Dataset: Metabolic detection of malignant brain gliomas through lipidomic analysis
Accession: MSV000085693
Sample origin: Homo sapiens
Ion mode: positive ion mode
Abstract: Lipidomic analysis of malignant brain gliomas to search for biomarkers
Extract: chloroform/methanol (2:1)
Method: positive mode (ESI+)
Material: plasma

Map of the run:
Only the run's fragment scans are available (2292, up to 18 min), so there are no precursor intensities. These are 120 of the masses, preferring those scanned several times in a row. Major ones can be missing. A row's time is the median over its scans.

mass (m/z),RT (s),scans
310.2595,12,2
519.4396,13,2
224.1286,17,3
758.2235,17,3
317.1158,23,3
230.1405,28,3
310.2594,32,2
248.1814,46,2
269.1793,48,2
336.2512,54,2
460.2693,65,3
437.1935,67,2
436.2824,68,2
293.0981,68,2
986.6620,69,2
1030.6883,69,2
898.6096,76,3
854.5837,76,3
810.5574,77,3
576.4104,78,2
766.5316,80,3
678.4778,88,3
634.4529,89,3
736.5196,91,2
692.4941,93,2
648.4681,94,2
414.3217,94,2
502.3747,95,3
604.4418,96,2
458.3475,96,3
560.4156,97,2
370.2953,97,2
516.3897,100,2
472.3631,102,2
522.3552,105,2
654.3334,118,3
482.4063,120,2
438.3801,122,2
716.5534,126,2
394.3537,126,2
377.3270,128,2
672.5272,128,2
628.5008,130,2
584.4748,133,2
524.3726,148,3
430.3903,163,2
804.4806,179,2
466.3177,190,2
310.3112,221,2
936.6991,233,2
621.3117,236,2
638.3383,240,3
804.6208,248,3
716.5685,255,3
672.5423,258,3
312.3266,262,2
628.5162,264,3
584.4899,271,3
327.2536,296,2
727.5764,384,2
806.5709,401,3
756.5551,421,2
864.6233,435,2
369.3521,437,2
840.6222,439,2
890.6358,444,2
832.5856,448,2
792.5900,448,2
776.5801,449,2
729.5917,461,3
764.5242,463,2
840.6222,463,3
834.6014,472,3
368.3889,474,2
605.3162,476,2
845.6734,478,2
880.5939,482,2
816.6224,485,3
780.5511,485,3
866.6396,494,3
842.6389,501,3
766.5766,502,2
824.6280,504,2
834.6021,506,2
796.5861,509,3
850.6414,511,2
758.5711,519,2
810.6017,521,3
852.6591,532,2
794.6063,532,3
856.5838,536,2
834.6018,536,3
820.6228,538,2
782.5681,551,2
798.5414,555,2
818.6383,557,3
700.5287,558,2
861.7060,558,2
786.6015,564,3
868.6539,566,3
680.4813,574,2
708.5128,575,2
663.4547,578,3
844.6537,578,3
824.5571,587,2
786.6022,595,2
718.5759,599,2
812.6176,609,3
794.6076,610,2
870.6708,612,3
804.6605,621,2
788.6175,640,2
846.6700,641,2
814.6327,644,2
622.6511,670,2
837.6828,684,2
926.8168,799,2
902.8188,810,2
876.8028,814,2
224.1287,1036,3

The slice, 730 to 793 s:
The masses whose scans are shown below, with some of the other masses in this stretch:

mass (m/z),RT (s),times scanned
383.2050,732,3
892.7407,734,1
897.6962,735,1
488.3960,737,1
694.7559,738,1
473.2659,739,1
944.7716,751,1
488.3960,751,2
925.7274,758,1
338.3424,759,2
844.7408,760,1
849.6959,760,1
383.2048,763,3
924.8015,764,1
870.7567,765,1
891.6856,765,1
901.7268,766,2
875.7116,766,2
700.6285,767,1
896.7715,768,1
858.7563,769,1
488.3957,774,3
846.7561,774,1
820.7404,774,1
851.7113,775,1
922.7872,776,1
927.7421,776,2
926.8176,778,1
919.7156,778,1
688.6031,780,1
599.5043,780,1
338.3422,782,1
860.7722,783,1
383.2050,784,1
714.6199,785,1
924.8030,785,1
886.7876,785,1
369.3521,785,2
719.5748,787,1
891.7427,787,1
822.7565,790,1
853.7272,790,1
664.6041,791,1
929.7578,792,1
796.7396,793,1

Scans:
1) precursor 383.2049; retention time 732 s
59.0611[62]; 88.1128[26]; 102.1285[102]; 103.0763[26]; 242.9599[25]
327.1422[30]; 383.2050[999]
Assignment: Ion formula C18H32NaO7+; adduct and structure open. Another ion of the same compound would help confirm this.

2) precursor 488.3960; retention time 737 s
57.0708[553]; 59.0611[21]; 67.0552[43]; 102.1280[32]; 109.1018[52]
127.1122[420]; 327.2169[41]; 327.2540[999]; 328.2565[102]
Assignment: Ion formula probably C27H54NO6+.
Peaks:
57.0708 = C4H9+
67.0552 = C5H7+
109.1018 = C8H13+
127.1122 = C8H15O+
327.2540 = C19H35O4+ loss of C8H19NO2

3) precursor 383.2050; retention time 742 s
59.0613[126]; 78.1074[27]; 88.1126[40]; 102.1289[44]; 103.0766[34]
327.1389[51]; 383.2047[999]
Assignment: Ion formula C18H32NaO7+; adduct and structure open. Another ion of the same compound would help confirm this.

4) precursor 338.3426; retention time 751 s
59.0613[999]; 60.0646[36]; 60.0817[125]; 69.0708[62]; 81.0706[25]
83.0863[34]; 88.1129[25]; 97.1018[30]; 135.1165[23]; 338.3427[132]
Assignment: Ion formula probably C22H44NO+. This spectrum alone may not be enough to confirm it. Some main peaks are unassigned, so the spectrum may be mixed.

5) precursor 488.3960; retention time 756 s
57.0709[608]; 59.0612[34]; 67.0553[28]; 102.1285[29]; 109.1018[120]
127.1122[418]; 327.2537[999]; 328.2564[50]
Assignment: Ion formula probably C27H54NO6+.
Peaks:
57.0709 = C4H9+
109.1018 = C8H13+
127.1122 = C8H15O+
327.2537 = C19H35O4+ loss of C8H19NO2

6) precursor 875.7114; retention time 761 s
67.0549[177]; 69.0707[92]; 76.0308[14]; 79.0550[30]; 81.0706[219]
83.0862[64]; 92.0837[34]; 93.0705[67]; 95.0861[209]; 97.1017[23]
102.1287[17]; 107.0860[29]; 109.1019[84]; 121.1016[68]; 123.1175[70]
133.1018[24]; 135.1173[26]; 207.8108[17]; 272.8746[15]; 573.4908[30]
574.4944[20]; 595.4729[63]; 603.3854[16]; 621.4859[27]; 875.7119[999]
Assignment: C55H96NaO6+; most likely C55H96O6 as [M+Na]+. No structure assigned. Confidence 0.91. Class: Glycerolipids.
Peaks:
67.0549 = C5H7+
69.0707 = C5H9+
79.0550 = C6H7+
81.0706 = C6H9+
83.0862 = C6H11+
93.0705 = C7H9+
95.0861 = C7H11+
97.1017 = C7H13+
107.0860 = C8H11+
109.1019 = C8H13+
121.1016 = C9H13+
123.1175 = C9H15+
133.1018 = C10H13+
135.1173 = C10H15+
875.7119 = precursor

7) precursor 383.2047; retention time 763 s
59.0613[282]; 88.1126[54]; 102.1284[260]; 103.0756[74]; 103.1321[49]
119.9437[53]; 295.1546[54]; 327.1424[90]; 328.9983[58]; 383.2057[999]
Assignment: Ion formula C18H32NaO7+; adduct and structure open. Another ion of the same compound would help confirm this.

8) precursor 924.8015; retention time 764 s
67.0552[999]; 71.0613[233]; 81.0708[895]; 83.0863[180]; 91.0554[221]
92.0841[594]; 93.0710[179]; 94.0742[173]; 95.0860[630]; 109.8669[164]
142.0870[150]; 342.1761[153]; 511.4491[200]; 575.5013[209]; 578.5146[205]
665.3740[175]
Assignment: Ion formula probably C59H106NO6+.
Peaks:
67.0552 = C5H7+
81.0708 = C6H9+
83.0863 = C6H11+
91.0554 = C7H7+
93.0710 = C7H9+
95.0860 = C7H11+

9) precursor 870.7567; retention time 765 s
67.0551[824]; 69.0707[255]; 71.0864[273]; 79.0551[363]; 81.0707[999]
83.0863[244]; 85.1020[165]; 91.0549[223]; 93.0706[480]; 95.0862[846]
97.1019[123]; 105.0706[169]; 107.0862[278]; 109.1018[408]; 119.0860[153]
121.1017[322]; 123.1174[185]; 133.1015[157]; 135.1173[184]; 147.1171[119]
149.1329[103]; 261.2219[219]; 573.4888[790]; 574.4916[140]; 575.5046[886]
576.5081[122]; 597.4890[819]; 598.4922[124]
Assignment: Comes out with scan 6, and the two masses fit one molecule, C55H96O6, as [M+Na]+ there and [M+NH4]+ here. Level 3: TG 52:5 | C55H96O6 | [M+NH4]+. Sum composition; the individual chains are not resolved.
Peaks:
67.0551 = C5H7+
69.0707 = C5H9+
71.0864 = C5H11+
79.0551 = C6H7+
81.0707 = C6H9+
83.0863 = C6H11+
85.1020 = C6H13+
91.0549 = C7H7+
93.0706 = C7H9+
95.0862 = C7H11+
97.1019 = C7H13+
105.0706 = C8H9+
107.0862 = C8H11+
109.1018 = C8H13+
119.0860 = C9H11+
121.1017 = C9H13+
123.1174 = C9H15+
133.1015 = C10H13+
135.1173 = C10H15+
147.1171 = C11H15+
149.1329 = C11H17+
261.2219 = C18H29O+
573.4888 = C37H65O4+
575.5046 = C37H67O4+
597.4890 = C39H65O4+

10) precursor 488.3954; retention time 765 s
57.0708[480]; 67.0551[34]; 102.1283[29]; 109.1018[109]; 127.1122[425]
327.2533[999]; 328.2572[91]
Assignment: Ion formula probably C27H54NO6+.
Peaks:
57.0708 = C4H9+
109.1018 = C8H13+
127.1122 = C8H15O+

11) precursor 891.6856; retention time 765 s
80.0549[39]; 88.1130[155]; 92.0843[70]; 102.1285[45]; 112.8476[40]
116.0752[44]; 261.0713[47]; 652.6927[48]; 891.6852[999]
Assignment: Elutes with scan 9, and together they fit one molecule, C55H96O6, as [M+NH4]+ there and [M+K]+ here. The ion is then C55H96KO6+.

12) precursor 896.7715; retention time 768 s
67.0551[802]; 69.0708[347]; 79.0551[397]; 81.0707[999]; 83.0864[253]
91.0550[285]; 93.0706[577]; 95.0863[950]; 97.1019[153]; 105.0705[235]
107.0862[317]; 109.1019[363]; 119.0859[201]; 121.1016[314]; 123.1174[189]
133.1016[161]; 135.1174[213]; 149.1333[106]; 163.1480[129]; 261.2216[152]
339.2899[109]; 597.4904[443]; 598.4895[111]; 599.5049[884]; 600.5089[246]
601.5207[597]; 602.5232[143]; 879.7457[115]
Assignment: Lipid: TG 54:6 (C57H98O6, [M+NH4]+).
Peaks:
67.0551 = C5H7+
69.0708 = C5H9+
79.0551 = C6H7+
81.0707 = C6H9+
83.0864 = C6H11+
91.0550 = C7H7+
93.0706 = C7H9+
95.0863 = C7H11+
97.1019 = C7H13+
105.0705 = C8H9+
107.0862 = C8H11+
109.1019 = C8H13+
119.0859 = C9H11+
121.1016 = C9H13+
123.1174 = C9H15+
133.1016 = C10H13+
135.1174 = C10H15+
149.1333 = C11H17+
339.2899 = C21H39O3+
597.4904 = C39H65O4+
599.5049 = C39H67O4+
601.5207 = C39H69O4+
879.7457 = C57H99O6+ loss of NH3

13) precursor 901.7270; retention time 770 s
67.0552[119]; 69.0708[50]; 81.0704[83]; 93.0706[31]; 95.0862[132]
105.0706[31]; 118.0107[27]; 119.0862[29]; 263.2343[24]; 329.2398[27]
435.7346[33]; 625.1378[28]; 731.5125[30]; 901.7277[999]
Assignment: Appears at about the same time as scan 12, and together they fit one molecule, C57H98O6, as [M+NH4]+ there and [M+Na]+ here. That would make the ion C57H98NaO6+.
Peaks:
67.0552 = C5H7+
69.0708 = C5H9+
81.0704 = C6H9+
93.0706 = C7H9+
95.0862 = C7H11+
105.0706 = C8H9+
119.0862 = C9H11+
901.7277 = precursor

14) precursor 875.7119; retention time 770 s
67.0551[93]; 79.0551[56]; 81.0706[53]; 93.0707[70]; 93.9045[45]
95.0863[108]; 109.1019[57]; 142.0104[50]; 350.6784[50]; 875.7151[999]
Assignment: Elutes with scan 9, and the two masses fit one molecule, C55H96O6, as [M+NH4]+ there and [M+Na]+ here. That would make the ion C55H96NaO6+.
Peaks:
67.0551 = C5H7+
79.0551 = C6H7+
81.0706 = C6H9+
93.0707 = C7H9+
95.0863 = C7H11+
109.1019 = C8H13+
875.7151 = precursor

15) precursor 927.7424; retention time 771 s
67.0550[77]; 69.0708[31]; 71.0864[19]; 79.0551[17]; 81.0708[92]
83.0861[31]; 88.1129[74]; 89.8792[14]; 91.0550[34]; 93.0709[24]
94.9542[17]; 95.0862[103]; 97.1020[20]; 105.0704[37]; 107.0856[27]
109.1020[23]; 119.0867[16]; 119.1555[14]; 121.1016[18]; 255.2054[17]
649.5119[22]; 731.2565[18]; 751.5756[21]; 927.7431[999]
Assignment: Ion formula probably C59H100NaO6+.
Peaks:
67.0550 = C5H7+
69.0708 = C5H9+
71.0864 = C5H11+
79.0551 = C6H7+
81.0708 = C6H9+
83.0861 = C6H11+
91.0550 = C7H7+
93.0709 = C7H9+
95.0862 = C7H11+
97.1020 = C7H13+
105.0704 = C8H9+
107.0856 = C8H11+
109.1020 = C8H13+
119.0867 = C9H11+
121.1016 = C9H13+
927.7431 = precursor

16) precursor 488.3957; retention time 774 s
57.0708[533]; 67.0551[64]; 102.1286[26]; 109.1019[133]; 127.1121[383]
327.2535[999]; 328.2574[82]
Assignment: Ion formula probably C27H54NO6+.
Peaks:
57.0708 = C4H9+
67.0551 = C5H7+
109.1019 = C8H13+
127.1121 = C8H15O+
327.2535 = C19H35O4+ loss of C8H19NO2

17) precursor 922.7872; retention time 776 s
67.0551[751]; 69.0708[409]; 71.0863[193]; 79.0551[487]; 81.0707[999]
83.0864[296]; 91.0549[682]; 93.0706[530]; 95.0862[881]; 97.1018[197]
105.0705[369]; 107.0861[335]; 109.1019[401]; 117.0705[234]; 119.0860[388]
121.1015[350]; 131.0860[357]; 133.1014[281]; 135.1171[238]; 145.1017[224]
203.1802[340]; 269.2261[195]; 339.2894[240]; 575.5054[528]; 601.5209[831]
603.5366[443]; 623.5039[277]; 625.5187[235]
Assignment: Level 3: TG 56:7 | C59H100O6 | [M+NH4]+.
Peaks:
67.0551 = C5H7+
69.0708 = C5H9+
71.0863 = C5H11+
79.0551 = C6H7+
81.0707 = C6H9+
83.0864 = C6H11+
91.0549 = C7H7+
93.0706 = C7H9+
95.0862 = C7H11+
97.1018 = C7H13+
105.0705 = C8H9+
107.0861 = C8H11+
109.1019 = C8H13+
117.0705 = C9H9+
119.0860 = C9H11+
121.1015 = C9H13+
131.0860 = C10H11+
133.1014 = C10H13+
135.1171 = C10H15+
145.1017 = C11H13+
203.1802 = C15H23+
575.5054 = C37H67O4+
601.5209 = C39H69O4+
603.5366 = C39H71O4+

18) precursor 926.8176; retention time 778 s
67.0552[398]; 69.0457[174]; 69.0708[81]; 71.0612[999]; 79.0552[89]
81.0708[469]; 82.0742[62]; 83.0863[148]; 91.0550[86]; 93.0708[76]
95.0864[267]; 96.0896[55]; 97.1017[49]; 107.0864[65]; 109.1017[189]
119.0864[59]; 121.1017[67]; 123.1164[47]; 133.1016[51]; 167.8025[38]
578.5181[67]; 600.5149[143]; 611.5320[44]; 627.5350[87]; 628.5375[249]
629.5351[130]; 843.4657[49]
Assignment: Ion formula C59H108NO6+; adduct and structure open. Confidence 0.98. Class: Glycerolipids. This scan alone may not settle the call.
Peaks:
67.0552 = C5H7+
69.0708 = C5H9+
79.0552 = C6H7+
81.0708 = C6H9+
83.0863 = C6H11+
91.0550 = C7H7+
93.0708 = C7H9+
95.0864 = C7H11+
97.1017 = C7H13+
107.0864 = C8H11+
109.1017 = C8H13+
119.0864 = C9H11+
121.1017 = C9H13+
133.1016 = C10H13+
578.5181 = C36H68NO4+
600.5149 = C39H68O4+•

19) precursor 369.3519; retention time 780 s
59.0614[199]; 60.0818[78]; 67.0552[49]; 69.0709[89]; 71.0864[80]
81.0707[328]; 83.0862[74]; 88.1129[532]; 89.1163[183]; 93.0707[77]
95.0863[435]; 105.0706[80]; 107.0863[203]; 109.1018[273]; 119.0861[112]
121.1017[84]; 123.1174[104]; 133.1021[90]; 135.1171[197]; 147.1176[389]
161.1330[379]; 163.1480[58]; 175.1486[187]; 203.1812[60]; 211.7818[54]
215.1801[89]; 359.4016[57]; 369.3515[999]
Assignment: Ion formula probably C27H45+. Confidence 0.78. Class: Steroids and steroid derivatives. Possibly formed in the source.
Peaks:
67.0552 = C5H7+
69.0709 = C5H9+
71.0864 = C5H11+
81.0707 = C6H9+
83.0862 = C6H11+
93.0707 = C7H9+
95.0863 = C7H11+
105.0706 = C8H9+
107.0863 = C8H11+
109.1018 = C8H13+
119.0861 = C9H11+
121.1017 = C9H13+
123.1174 = C9H15+
133.1021 = C10H13+
135.1171 = C10H15+
147.1176 = C11H15+
161.1330 = C12H17+
175.1486 = C13H19+ loss of C14H26
203.1812 = C15H23+ loss of C12H22
215.1801 = C16H23+ loss of C11H22
369.3515 = precursor

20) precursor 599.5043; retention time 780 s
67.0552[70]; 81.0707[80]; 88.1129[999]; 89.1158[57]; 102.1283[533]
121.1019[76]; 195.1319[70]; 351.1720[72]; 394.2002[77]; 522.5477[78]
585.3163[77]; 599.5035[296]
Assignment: Low-mass fragments fit 121.1019 C9H13+, 102.1283 C6H16N+, 88.1129 C5H14N+, 81.0707 C6H9+, 67.0552 C5H7+.

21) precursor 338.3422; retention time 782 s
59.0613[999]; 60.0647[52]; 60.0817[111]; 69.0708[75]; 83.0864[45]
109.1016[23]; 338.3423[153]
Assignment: Ion formula probably C22H44NO+. This spectrum alone may not be enough to confirm it. Some main peaks are unassigned, so the spectrum may be mixed.

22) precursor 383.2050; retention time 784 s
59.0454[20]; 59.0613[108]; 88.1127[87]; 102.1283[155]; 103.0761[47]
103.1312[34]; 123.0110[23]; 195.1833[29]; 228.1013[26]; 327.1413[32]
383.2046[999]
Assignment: Ion formula C18H32NaO7+; adduct and structure open. Another ion of the same compound would help confirm this.

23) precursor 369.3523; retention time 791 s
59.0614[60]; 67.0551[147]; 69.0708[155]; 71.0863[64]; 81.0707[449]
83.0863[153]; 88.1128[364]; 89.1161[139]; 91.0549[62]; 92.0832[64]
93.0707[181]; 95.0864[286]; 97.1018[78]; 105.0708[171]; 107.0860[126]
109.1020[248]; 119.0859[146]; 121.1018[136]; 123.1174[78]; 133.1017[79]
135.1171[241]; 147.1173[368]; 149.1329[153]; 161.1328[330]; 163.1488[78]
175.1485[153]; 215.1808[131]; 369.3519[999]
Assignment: Ion formula probably C27H45+. Confidence 0.78. Class: Steroids and steroid derivatives. Possibly formed in the source.
Peaks:
67.0551 = C5H7+
69.0708 = C5H9+
71.0863 = C5H11+
81.0707 = C6H9+
83.0863 = C6H11+
91.0549 = C7H7+
93.0707 = C7H9+
95.0864 = C7H11+
97.1018 = C7H13+
105.0708 = C8H9+
107.0860 = C8H11+
109.1020 = C8H13+
119.0859 = C9H11+
121.1018 = C9H13+
123.1174 = C9H15+
133.1017 = C10H13+
135.1171 = C10H15+
147.1173 = C11H15+
149.1329 = C11H17+
161.1328 = C12H17+
163.1488 = C12H19+
175.1485 = C13H19+ loss of C14H26
215.1808 = C16H23+ loss of C11H22
369.3519 = precursor

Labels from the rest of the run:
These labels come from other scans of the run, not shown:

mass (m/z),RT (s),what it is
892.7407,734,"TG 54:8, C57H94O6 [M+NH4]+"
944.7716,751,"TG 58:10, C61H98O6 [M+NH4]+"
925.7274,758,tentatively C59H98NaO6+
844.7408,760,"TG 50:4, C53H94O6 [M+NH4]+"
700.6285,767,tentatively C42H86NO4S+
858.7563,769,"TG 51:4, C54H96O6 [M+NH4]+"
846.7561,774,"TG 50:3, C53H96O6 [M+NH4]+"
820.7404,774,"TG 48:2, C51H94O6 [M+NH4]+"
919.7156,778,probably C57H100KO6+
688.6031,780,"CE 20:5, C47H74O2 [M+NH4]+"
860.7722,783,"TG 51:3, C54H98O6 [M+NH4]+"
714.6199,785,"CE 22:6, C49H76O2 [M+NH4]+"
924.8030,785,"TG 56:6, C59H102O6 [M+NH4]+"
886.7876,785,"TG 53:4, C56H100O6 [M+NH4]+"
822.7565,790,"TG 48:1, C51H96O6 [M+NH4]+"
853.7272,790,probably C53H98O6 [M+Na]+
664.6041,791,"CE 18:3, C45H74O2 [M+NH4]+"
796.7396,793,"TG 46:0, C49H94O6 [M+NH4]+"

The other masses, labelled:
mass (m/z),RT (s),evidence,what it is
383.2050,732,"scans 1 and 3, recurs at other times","probably C18H32NaO7+ (perhaps background, or a peak's tail)"
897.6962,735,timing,probably [M+Na]+ of the molecule that gives 892.7407 (TG 54:8)
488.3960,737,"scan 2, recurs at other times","tentatively C27H54NO6+ (perhaps background, or a peak's tail)"
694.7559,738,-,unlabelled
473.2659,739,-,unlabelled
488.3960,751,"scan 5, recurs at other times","tentatively C27H54NO6+ (perhaps background, or a peak's tail)"
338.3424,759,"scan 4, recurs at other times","tentatively C22H44NO+ (the spectrum may be mixed) (perhaps background, or a peak's tail)"
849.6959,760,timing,probably [M+Na]+ of the molecule that gives 844.7408 (TG 50:4)
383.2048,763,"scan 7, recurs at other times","probably C18H32NaO7+ (perhaps background, or a peak's tail)"
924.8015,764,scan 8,tentatively C59H106NO6+
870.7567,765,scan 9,"TG 52:5, C55H96O6 [M+NH4]+"
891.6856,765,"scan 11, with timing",probably [M+K]+ of the molecule that gives 870.7567 (TG 52:5)
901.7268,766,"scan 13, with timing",probably [M+Na]+ of the molecule that gives 896.7715 (TG 54:6)
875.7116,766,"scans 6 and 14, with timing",probably [M+Na]+ of the molecule that gives 870.7567 (TG 52:5)
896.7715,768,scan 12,"TG 54:6, C57H98O6 [M+NH4]+"
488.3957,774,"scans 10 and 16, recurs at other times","tentatively C27H54NO6+ (perhaps background, or a peak's tail)"
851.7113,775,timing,probably [M+Na]+ of the molecule that gives 846.7561 (TG 50:3)
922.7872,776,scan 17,"TG 56:7, C59H100O6 [M+NH4]+"
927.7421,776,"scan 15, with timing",probably [M+Na]+ of the molecule that gives 922.7872 (TG 56:7)
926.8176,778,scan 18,probably C59H108NO6+
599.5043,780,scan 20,unlabelled
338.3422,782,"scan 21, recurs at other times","tentatively C22H44NO+ (the spectrum may be mixed) (perhaps background, or a peak's tail)"
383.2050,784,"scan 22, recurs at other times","probably C18H32NaO7+ (perhaps background, or a peak's tail)"
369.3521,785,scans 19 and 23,tentatively C27H45+
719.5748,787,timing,probably [M+Na]+ of the molecule that gives 714.6199 (CE 22:6)
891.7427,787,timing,probably [M+Na]+ of the molecule that gives 886.7876 (TG 53:4)
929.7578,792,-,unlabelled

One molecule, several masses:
- At 734 s, 2 masses probably come from one molecule, TG 54:8 (C57H94O6): 892.7407 [M+NH4]+ and 897.6962 [M+Na]+.
- At 760 s, 2 masses probably come from one molecule, TG 50:4 (C53H94O6): 844.7408 [M+NH4]+ and 849.6959 [M+Na]+.
- At 765 s, 3 masses probably come from one molecule, TG 52:5 (C55H96O6): 870.7567 [M+NH4]+, 875.7116 [M+Na]+ and 891.6856 [M+K]+.
- At 768 s, 2 masses probably come from one molecule, TG 54:6 (C57H98O6): 896.7715 [M+NH4]+ and 901.7268 [M+Na]+.
- At 774 s, 2 masses probably come from one molecule, TG 50:3 (C53H96O6): 846.7561 [M+NH4]+ and 851.7113 [M+Na]+.
- At 776 s, 2 masses probably come from one molecule, TG 56:7 (C59H100O6): 922.7872 [M+NH4]+ and 927.7421 [M+Na]+.
- At 785 s, 2 masses probably come from one molecule, CE 22:6 (C49H76O2): 714.6199 [M+NH4]+ and 719.5748 [M+Na]+.
- At 785 s, 2 masses probably come from one molecule, TG 53:4 (C56H100O6): 886.7876 [M+NH4]+ and 891.7427 [M+Na]+.